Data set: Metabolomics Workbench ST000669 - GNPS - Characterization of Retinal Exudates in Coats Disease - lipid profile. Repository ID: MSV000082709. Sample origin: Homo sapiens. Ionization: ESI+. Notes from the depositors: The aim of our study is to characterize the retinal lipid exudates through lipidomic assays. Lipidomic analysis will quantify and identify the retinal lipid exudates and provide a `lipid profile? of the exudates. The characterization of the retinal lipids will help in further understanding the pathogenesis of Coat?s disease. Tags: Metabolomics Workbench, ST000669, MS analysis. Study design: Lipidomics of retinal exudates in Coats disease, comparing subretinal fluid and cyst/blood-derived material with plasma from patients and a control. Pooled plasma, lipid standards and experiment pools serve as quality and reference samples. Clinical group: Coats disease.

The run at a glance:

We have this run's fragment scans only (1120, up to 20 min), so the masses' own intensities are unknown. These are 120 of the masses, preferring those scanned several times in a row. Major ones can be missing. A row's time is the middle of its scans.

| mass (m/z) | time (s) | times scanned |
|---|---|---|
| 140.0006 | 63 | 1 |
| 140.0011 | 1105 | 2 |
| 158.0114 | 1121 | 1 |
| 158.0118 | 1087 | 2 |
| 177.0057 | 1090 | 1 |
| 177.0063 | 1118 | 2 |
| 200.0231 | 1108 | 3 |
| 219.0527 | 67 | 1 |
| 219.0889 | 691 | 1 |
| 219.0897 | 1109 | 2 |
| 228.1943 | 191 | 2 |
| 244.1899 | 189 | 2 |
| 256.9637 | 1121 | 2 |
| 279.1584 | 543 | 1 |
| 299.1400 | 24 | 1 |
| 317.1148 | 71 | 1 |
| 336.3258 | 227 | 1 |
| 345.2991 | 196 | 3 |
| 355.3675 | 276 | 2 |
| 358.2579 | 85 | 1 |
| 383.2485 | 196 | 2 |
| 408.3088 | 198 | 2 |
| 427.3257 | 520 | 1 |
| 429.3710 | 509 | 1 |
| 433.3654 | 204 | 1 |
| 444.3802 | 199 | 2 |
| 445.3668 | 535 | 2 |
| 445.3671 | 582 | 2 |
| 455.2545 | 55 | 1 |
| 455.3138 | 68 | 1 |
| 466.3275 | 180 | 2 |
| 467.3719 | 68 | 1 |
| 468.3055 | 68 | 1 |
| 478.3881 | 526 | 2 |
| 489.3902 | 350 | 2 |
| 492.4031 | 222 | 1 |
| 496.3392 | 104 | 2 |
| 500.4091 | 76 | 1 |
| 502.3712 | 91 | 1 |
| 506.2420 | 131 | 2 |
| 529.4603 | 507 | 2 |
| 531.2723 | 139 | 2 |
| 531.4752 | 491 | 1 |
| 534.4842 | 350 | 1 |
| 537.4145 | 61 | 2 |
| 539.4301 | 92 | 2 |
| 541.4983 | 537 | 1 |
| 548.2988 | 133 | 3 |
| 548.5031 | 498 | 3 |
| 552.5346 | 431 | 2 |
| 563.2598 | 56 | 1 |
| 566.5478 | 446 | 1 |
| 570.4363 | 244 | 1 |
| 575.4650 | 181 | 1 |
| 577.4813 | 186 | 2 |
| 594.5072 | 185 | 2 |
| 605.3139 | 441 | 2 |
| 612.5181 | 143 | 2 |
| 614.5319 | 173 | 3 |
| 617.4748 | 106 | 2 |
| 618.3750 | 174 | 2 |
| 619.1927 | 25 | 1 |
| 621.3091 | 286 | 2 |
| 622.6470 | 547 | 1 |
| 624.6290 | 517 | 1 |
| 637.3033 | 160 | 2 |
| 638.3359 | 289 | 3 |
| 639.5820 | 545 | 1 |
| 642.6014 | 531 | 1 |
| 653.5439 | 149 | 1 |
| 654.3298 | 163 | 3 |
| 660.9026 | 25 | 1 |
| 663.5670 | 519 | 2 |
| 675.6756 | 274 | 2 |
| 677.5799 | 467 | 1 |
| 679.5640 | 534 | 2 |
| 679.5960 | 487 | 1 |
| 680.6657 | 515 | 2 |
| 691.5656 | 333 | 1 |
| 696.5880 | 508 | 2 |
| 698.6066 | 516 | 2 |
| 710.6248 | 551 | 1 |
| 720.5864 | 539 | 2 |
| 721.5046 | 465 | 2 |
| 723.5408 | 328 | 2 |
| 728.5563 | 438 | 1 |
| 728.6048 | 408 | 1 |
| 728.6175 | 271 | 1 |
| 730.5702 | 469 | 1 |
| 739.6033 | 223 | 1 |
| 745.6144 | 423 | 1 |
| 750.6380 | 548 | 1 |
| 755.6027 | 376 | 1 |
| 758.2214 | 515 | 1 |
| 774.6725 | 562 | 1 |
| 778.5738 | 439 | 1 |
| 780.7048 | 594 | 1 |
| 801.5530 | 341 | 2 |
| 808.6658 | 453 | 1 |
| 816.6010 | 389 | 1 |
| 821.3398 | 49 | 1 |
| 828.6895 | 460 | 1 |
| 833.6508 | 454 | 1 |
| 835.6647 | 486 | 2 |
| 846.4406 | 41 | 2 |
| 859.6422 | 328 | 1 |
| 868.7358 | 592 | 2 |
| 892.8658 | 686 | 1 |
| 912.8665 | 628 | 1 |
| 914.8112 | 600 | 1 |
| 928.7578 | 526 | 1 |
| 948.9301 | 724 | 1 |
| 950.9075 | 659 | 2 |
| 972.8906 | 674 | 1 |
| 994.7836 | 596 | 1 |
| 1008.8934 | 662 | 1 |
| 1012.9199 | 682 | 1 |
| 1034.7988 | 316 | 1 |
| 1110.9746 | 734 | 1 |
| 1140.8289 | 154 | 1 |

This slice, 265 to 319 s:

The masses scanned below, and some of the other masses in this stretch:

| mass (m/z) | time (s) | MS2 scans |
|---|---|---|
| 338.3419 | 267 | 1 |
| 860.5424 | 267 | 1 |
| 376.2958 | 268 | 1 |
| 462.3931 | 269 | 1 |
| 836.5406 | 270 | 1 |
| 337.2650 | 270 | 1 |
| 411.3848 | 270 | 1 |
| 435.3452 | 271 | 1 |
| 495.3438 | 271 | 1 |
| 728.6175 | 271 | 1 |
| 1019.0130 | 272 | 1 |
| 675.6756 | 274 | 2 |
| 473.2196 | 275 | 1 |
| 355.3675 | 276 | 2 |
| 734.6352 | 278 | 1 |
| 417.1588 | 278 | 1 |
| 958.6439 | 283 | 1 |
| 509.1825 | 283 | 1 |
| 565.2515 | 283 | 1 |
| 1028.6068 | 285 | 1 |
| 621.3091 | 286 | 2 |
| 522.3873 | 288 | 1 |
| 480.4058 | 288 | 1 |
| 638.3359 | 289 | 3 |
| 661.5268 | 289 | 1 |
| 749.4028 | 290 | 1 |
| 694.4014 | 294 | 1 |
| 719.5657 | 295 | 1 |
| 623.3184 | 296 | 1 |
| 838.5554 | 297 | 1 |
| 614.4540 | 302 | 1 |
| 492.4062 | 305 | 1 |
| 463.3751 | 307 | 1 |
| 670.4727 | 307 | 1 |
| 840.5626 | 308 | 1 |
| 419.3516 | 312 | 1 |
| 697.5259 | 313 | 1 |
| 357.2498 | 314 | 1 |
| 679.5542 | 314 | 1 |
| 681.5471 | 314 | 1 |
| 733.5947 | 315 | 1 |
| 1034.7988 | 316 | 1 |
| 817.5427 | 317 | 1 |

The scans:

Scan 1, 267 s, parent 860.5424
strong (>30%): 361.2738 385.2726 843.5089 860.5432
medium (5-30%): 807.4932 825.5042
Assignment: Composition C48H79NO10P+; not identified further. Estimated probability 1.00. Class: Glycerophospholipids.
Assigned peaks:
- 361.2738 C23H37O3+
- 807.4932 C48H72O8P+
- 825.5042 C48H74O9P+
- 860.5432 precursor

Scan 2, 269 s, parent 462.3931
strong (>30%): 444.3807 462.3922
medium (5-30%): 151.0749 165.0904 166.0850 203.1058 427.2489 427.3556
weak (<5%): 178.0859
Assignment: Tentative composition C29H52NO3+. Estimated probability 0.67.
Assigned peaks:
- 151.0749 C9H11O2+
- 165.0904 C10H13O2+
- 166.0850 C9H12NO2+
- 178.0859 C10H12NO2+
- 203.1058 C13H15O2+
- 427.3556 C29H47O2+
- 444.3807 C29H50NO2+
- 462.3922 precursor

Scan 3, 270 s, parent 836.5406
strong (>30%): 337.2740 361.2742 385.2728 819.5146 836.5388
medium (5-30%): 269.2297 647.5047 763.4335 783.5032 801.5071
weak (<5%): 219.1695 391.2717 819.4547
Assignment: C46H79NO10P+; most likely C46H75O10P as [M+NH4]+. No structure assigned. Estimated probability 0.97. Class: Glycerophospholipids.
Assigned peaks:
- 337.2740 C21H37O3+
- 361.2742 C23H37O3+
- 783.5032 C42H74NO10P+•
- 801.5071 C46H74O9P+
- 819.5146 C46H76O10P+
- 836.5388 precursor

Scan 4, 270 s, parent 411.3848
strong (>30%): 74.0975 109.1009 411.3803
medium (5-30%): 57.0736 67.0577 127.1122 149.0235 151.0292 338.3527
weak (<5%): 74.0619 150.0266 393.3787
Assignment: Tentative composition C26H51O3+. A better scan would help confirm this. Estimated probability 0.72.
Candidates for C26H50O3 [M+H]+, with the chance of each:
- octyl (Z,12R)-12-hydroxyoctadec-9-enoate, CCCCCCCCOC(=O)CCCCCCCC=CCC(O)CCCCCC, p=0.06
- not listed, p=0.94
Assigned peaks:
- 109.1009 C8H13+
- 127.1122 C8H15O+
- 411.3803 precursor

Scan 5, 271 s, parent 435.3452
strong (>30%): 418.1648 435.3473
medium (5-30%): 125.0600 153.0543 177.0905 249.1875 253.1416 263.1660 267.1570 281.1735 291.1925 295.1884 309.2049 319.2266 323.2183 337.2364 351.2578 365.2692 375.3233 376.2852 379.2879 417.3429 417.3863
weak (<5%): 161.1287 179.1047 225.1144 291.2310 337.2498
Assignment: Tentative composition C27H47O4+.

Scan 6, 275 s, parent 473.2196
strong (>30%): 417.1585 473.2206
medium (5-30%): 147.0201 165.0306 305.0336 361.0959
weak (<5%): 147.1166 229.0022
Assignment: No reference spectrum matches. Tentative formulas, best first: C23H39O6P2+ 0.25. Losses from the precursor: C4H8 to 417.1585.

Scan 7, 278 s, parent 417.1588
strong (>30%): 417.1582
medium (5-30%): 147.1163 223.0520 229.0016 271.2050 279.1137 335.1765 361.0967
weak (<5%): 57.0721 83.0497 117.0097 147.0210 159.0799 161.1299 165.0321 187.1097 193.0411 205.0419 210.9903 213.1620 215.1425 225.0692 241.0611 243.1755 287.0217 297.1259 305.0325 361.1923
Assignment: Likely CC(C)(C)c1ccc(OP2OCC3(COP(O)OC3)CO2)c(C(C)(C)C)c1 (C19H30O6P2, [M+H]+). Estimated probability 0.79. Class: Benzene and substituted derivatives.
Candidates for C19H30O6P2 [M+H]+, with the chance of each:
- CC(C)(C)c1ccc(OP2OCC3(COP(O)OC3)CO2)c(C(C)(C)C)c1, p=0.79
- not listed, p=0.21
Assigned peaks:
- 83.0497 C5H7O+
- 147.0210 C5H8O3P+
- 147.1163 C11H15+
- 159.0799 C11H11O+
- 210.9903 C5H9O5P2+ (*P1OCC2(CO1)COP(O)OC2)
- 213.1620 C16H21+
- 215.1425 C15H19O+
- 223.0520 C11H12O3P+
- 229.0016 C5H11O6P2+ (*OP1OCC2(COP(O)OC2)CO1)
- 243.1755 C17H23O+
- 287.0217 C11H13O5P2+
- 305.0325 C11H15O6P2+
- 335.1765 C19H28O3P+
- 361.0967 C15H23O6P2+
- 417.1582 precursor

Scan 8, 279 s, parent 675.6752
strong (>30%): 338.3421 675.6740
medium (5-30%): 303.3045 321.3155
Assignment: Composition C44H87N2O2+; not identified further. Estimated probability 0.98. Class: Fatty Acyls.
Assigned peaks:
- 303.3045 C22H39+
- 321.3155 C22H41O+
- 338.3421 C22H44NO+
- 675.6740 precursor

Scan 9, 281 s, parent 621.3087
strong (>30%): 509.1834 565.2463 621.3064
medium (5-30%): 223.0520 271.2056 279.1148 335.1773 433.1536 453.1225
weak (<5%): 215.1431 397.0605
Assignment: C33H51O7P2+; most likely C33H50O7P2 as [M+H]+. No structure assigned. Estimated probability 0.95. Class: Benzene and substituted derivatives.
Assigned peaks:
- 215.1431 C15H19O+
- 223.0520 C11H12O3P+
- 271.2056 C19H27O+
- 397.0605 C17H19O7P2+
- 433.1536 C19H31O7P2+
- 453.1225 C21H27O7P2+
- 509.1834 C25H35O7P2+
- 565.2463 C29H43O7P2+
- 621.3064 precursor

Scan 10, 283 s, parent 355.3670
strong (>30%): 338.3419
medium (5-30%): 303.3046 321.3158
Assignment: Tentative composition C22H47N2O+. Estimated probability 0.81.
Assigned peaks:
- 338.3419 C22H44NO+

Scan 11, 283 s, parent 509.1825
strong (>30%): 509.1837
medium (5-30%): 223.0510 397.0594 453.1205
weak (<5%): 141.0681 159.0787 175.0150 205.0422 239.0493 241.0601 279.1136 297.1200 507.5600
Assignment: Likely metal adduct ion. Estimated probability 0.66.

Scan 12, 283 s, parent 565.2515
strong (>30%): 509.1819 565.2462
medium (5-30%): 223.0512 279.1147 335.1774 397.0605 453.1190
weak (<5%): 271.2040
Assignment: Tentative composition C29H43O7P2+. Estimated probability 0.58.
Assigned peaks:
- 223.0512 C11H12O3P+
- 271.2040 C19H27O+
- 397.0605 C17H19O7P2+
- 453.1190 C21H27O7P2+
- 509.1819 C25H35O7P2+
- 565.2462 precursor

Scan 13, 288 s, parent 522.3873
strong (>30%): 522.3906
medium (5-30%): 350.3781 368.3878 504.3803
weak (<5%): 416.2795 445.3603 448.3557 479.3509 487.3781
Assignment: Tentatively the lipid LPE O-22:1 (C27H56NO6P, [M+H]+). A better scan would help confirm this. Estimated probability 0.67.
Assigned peaks:
- 350.3781 C24H48N+
- 368.3878 C24H50NO+
- 448.3557 C24H51NO4P+
- 479.3509 C25H52O6P+
- 504.3803 C27H55NO5P+
- 522.3906 precursor

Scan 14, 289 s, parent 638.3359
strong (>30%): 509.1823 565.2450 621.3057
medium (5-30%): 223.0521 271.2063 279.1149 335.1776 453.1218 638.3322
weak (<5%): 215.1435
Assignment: Comes out with scan 9, and the two masses fit one molecule, C33H50O7P2, as [M+H]+ there and [M+NH4]+ here. That would make the ion C33H54NO7P2+.
Candidates for C33H50O7P2 [M+NH4]+, with the chance of each:
- CC(C)(C)c1ccc(OP2OCC3(CO2)COP(=O)(Oc2ccc(C(C)(C)C)cc2C(C)(C)C)OC3)c(C(C)(C)C)c1, p=0.39
- not listed, p=0.61
Assigned peaks:
- 215.1435 C15H19O+
- 223.0521 C11H12O3P+
- 271.2063 C19H27O+
- 453.1218 C21H27O7P2+
- 509.1823 C25H35O7P2+
- 565.2450 C29H43O7P2+
- 621.3057 C33H51O7P2+
- 638.3322 precursor

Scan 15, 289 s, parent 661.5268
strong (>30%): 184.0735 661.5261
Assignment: C36H74N2O6P+; most likely C36H73N2O6P as [M+H]+. No structure assigned. Estimated probability 0.99. Class: Sphingolipids.
Assigned peaks:
- 184.0735 C5H15NO4P+
- 661.5261 precursor

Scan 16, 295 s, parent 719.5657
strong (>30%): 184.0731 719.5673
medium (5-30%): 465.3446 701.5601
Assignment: C39H80N2O7P+; most likely C39H79N2O7P as [M+H]+. No structure assigned. Estimated probability 0.92.
Assigned peaks:
- 184.0731 C5H15NO4P+
- 465.3446 C23H50N2O5P+
- 701.5601 C39H78N2O6P+
- 719.5673 precursor

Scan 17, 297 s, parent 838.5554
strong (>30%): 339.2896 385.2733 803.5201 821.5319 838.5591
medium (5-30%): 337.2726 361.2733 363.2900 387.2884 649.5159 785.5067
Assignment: Tentative composition C46H81NO10P+.
Assigned peaks:
- 337.2726 C21H37O3+
- 339.2896 C21H39O3+
- 361.2733 C23H37O3+
- 363.2900 C23H39O3+
- 387.2884 C25H39O3+
- 785.5067 C46H74O8P+
- 803.5201 C46H76O9P+
- 821.5319 C46H78O10P+
- 838.5591 precursor

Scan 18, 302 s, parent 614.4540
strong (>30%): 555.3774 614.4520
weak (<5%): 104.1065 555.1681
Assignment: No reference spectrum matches. Tentative formulas, best first: C34H65NO6P+ 0.30.

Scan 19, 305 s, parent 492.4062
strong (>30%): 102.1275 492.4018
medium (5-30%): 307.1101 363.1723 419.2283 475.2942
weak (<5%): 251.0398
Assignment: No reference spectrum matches. Tentative formulas, best first: C30H54NO4+ 0.13. By mass alone: 102.1275 C6H16N+.

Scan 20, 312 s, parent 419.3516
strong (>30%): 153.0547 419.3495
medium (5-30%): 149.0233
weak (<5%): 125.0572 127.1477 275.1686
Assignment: C27H47O3+; most likely C27H46O3 as [M+H]+. No structure assigned. Estimated probability 0.85.
Candidates for C27H46O3 [M+H]+, with the chance of each:
- CCCCCCCCCCCCCCCCCCCCC1=CC(=O)C=C(OC)C1=O (in silico), p=0.08
- COc1c(O)cc(O)cc1CCC(C)CCCC(C)CCCC(C)CCC=C(C)C, p=0.04
- not listed, p=0.88
Assigned peaks:
- 127.1477 C9H19+
- 153.0547 C8H9O3+
- 419.3495 precursor

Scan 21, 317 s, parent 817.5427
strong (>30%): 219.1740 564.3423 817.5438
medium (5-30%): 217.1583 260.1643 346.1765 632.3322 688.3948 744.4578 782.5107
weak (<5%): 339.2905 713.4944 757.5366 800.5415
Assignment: C48H73N4O7+; most likely C48H69N3O7 as [M+NH4]+. No structure assigned. Estimated probability 0.74. Class: Benzene and substituted derivatives.
Candidates for C48H69N3O7 [M+NH4]+, with the chance of each:
- CC(C)(C)c1cc(Cn2c(=O)n(Cc3cc(C(C)(C)C)c(O)c(C(C)(C)C)c3)c(=O)n(C(O)c3cc(C(C)(C)C)c(O)c(C(C)(C)C)c3)c2=O)cc(C(C)(C)C)c1O (in silico), p=0.12
- CC(C)(C)c1cc(Cn2c(=O)n(Cc3cc(C(C)(C)C)c(O)c(C(C)(C)C)c3)c(=O)n(Cc3cc(C(C)(C)C)c(O)c(C(C)(C)CO)c3)c2=O)cc(C(C)(C)C)c1O (in silico), p=0.04
- not listed, p=0.84
Assigned peaks:
- 217.1583 C15H21O+
- 219.1740 C15H23O+
- 260.1643 C16H22NO2+
- 339.2905 C21H39O3+
- 346.1765 C18H24N3O4+
- 564.3423 C33H46N3O5+
- 632.3322 C36H46N3O7+
- 688.3948 C40H54N3O7+
- 744.4578 C44H62N3O7+
- 782.5107 C48H68N3O6+
- 817.5438 precursor

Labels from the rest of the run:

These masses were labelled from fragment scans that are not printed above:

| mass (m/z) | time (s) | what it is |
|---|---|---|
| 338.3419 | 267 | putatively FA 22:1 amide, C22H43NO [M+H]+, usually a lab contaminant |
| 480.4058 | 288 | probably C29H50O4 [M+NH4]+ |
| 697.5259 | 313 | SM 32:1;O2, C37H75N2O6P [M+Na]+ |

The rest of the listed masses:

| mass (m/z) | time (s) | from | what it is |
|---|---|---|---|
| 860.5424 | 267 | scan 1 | C48H79NO10P+ |
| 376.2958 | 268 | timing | probably [M+K]+ of the molecule that gives 338.3419 (putatively FA 22:1 amide), usually a lab contaminant |
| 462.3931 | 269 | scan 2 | tentatively C29H52NO3+ |
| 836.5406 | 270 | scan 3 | probably C46H75O10P [M+NH4]+ |
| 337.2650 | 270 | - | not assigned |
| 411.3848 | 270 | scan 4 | tentatively C26H51O3+ |
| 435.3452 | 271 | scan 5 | tentatively C27H47O4+ |
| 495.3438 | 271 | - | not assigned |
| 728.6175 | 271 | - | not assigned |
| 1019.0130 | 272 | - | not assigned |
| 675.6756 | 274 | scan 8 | C44H87N2O2+ |
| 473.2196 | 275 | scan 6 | not assigned |
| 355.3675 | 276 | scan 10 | tentatively C22H47N2O+ |
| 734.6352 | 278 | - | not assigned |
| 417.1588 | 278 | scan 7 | likely CC(C)(C)c1ccc(OP2OCC3(COP(O)OC3)CO2)c(C(C)(C)C)c1, C19H30O6P2 [M+H]+, usually a lab contaminant |
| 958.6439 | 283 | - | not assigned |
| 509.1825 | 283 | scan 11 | probably a metal adduct ion |
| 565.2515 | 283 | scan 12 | tentatively C29H43O7P2+ |
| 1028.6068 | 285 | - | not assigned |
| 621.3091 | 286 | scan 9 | probably C33H50O7P2 [M+H]+ |
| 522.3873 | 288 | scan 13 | tentatively LPE O-22:1, C27H56NO6P [M+H]+ |
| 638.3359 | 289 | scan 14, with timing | probably [M+NH4]+ of the molecule that gives 621.3091 (C33H50O7P2) |
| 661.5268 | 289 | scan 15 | probably C36H73N2O6P [M+H]+ |
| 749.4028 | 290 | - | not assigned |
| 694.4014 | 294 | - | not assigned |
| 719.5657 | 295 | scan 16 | probably C39H79N2O7P [M+H]+ |
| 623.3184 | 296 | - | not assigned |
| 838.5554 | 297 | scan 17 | tentatively C46H81NO10P+ |
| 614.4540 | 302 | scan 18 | not assigned |
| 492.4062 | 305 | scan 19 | not assigned |
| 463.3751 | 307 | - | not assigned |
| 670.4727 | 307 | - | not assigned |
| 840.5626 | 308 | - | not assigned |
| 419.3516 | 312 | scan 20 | probably C27H46O3 [M+H]+ |
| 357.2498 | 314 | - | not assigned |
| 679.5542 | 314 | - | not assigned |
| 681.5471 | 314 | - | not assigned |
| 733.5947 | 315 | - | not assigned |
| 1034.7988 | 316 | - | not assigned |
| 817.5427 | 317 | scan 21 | probably C48H69N3O7 [M+NH4]+ |

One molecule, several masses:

- At 267 s, 2 masses probably come from one molecule, putatively FA 22:1 amide (C22H43NO), usually a lab contaminant: 338.3419 [M+H]+ and 376.2958 [M+K]+.
- At 286 s, 2 masses probably come from one molecule, C33H50O7P2: 621.3091 [M+H]+ and 638.3359 [M+NH4]+.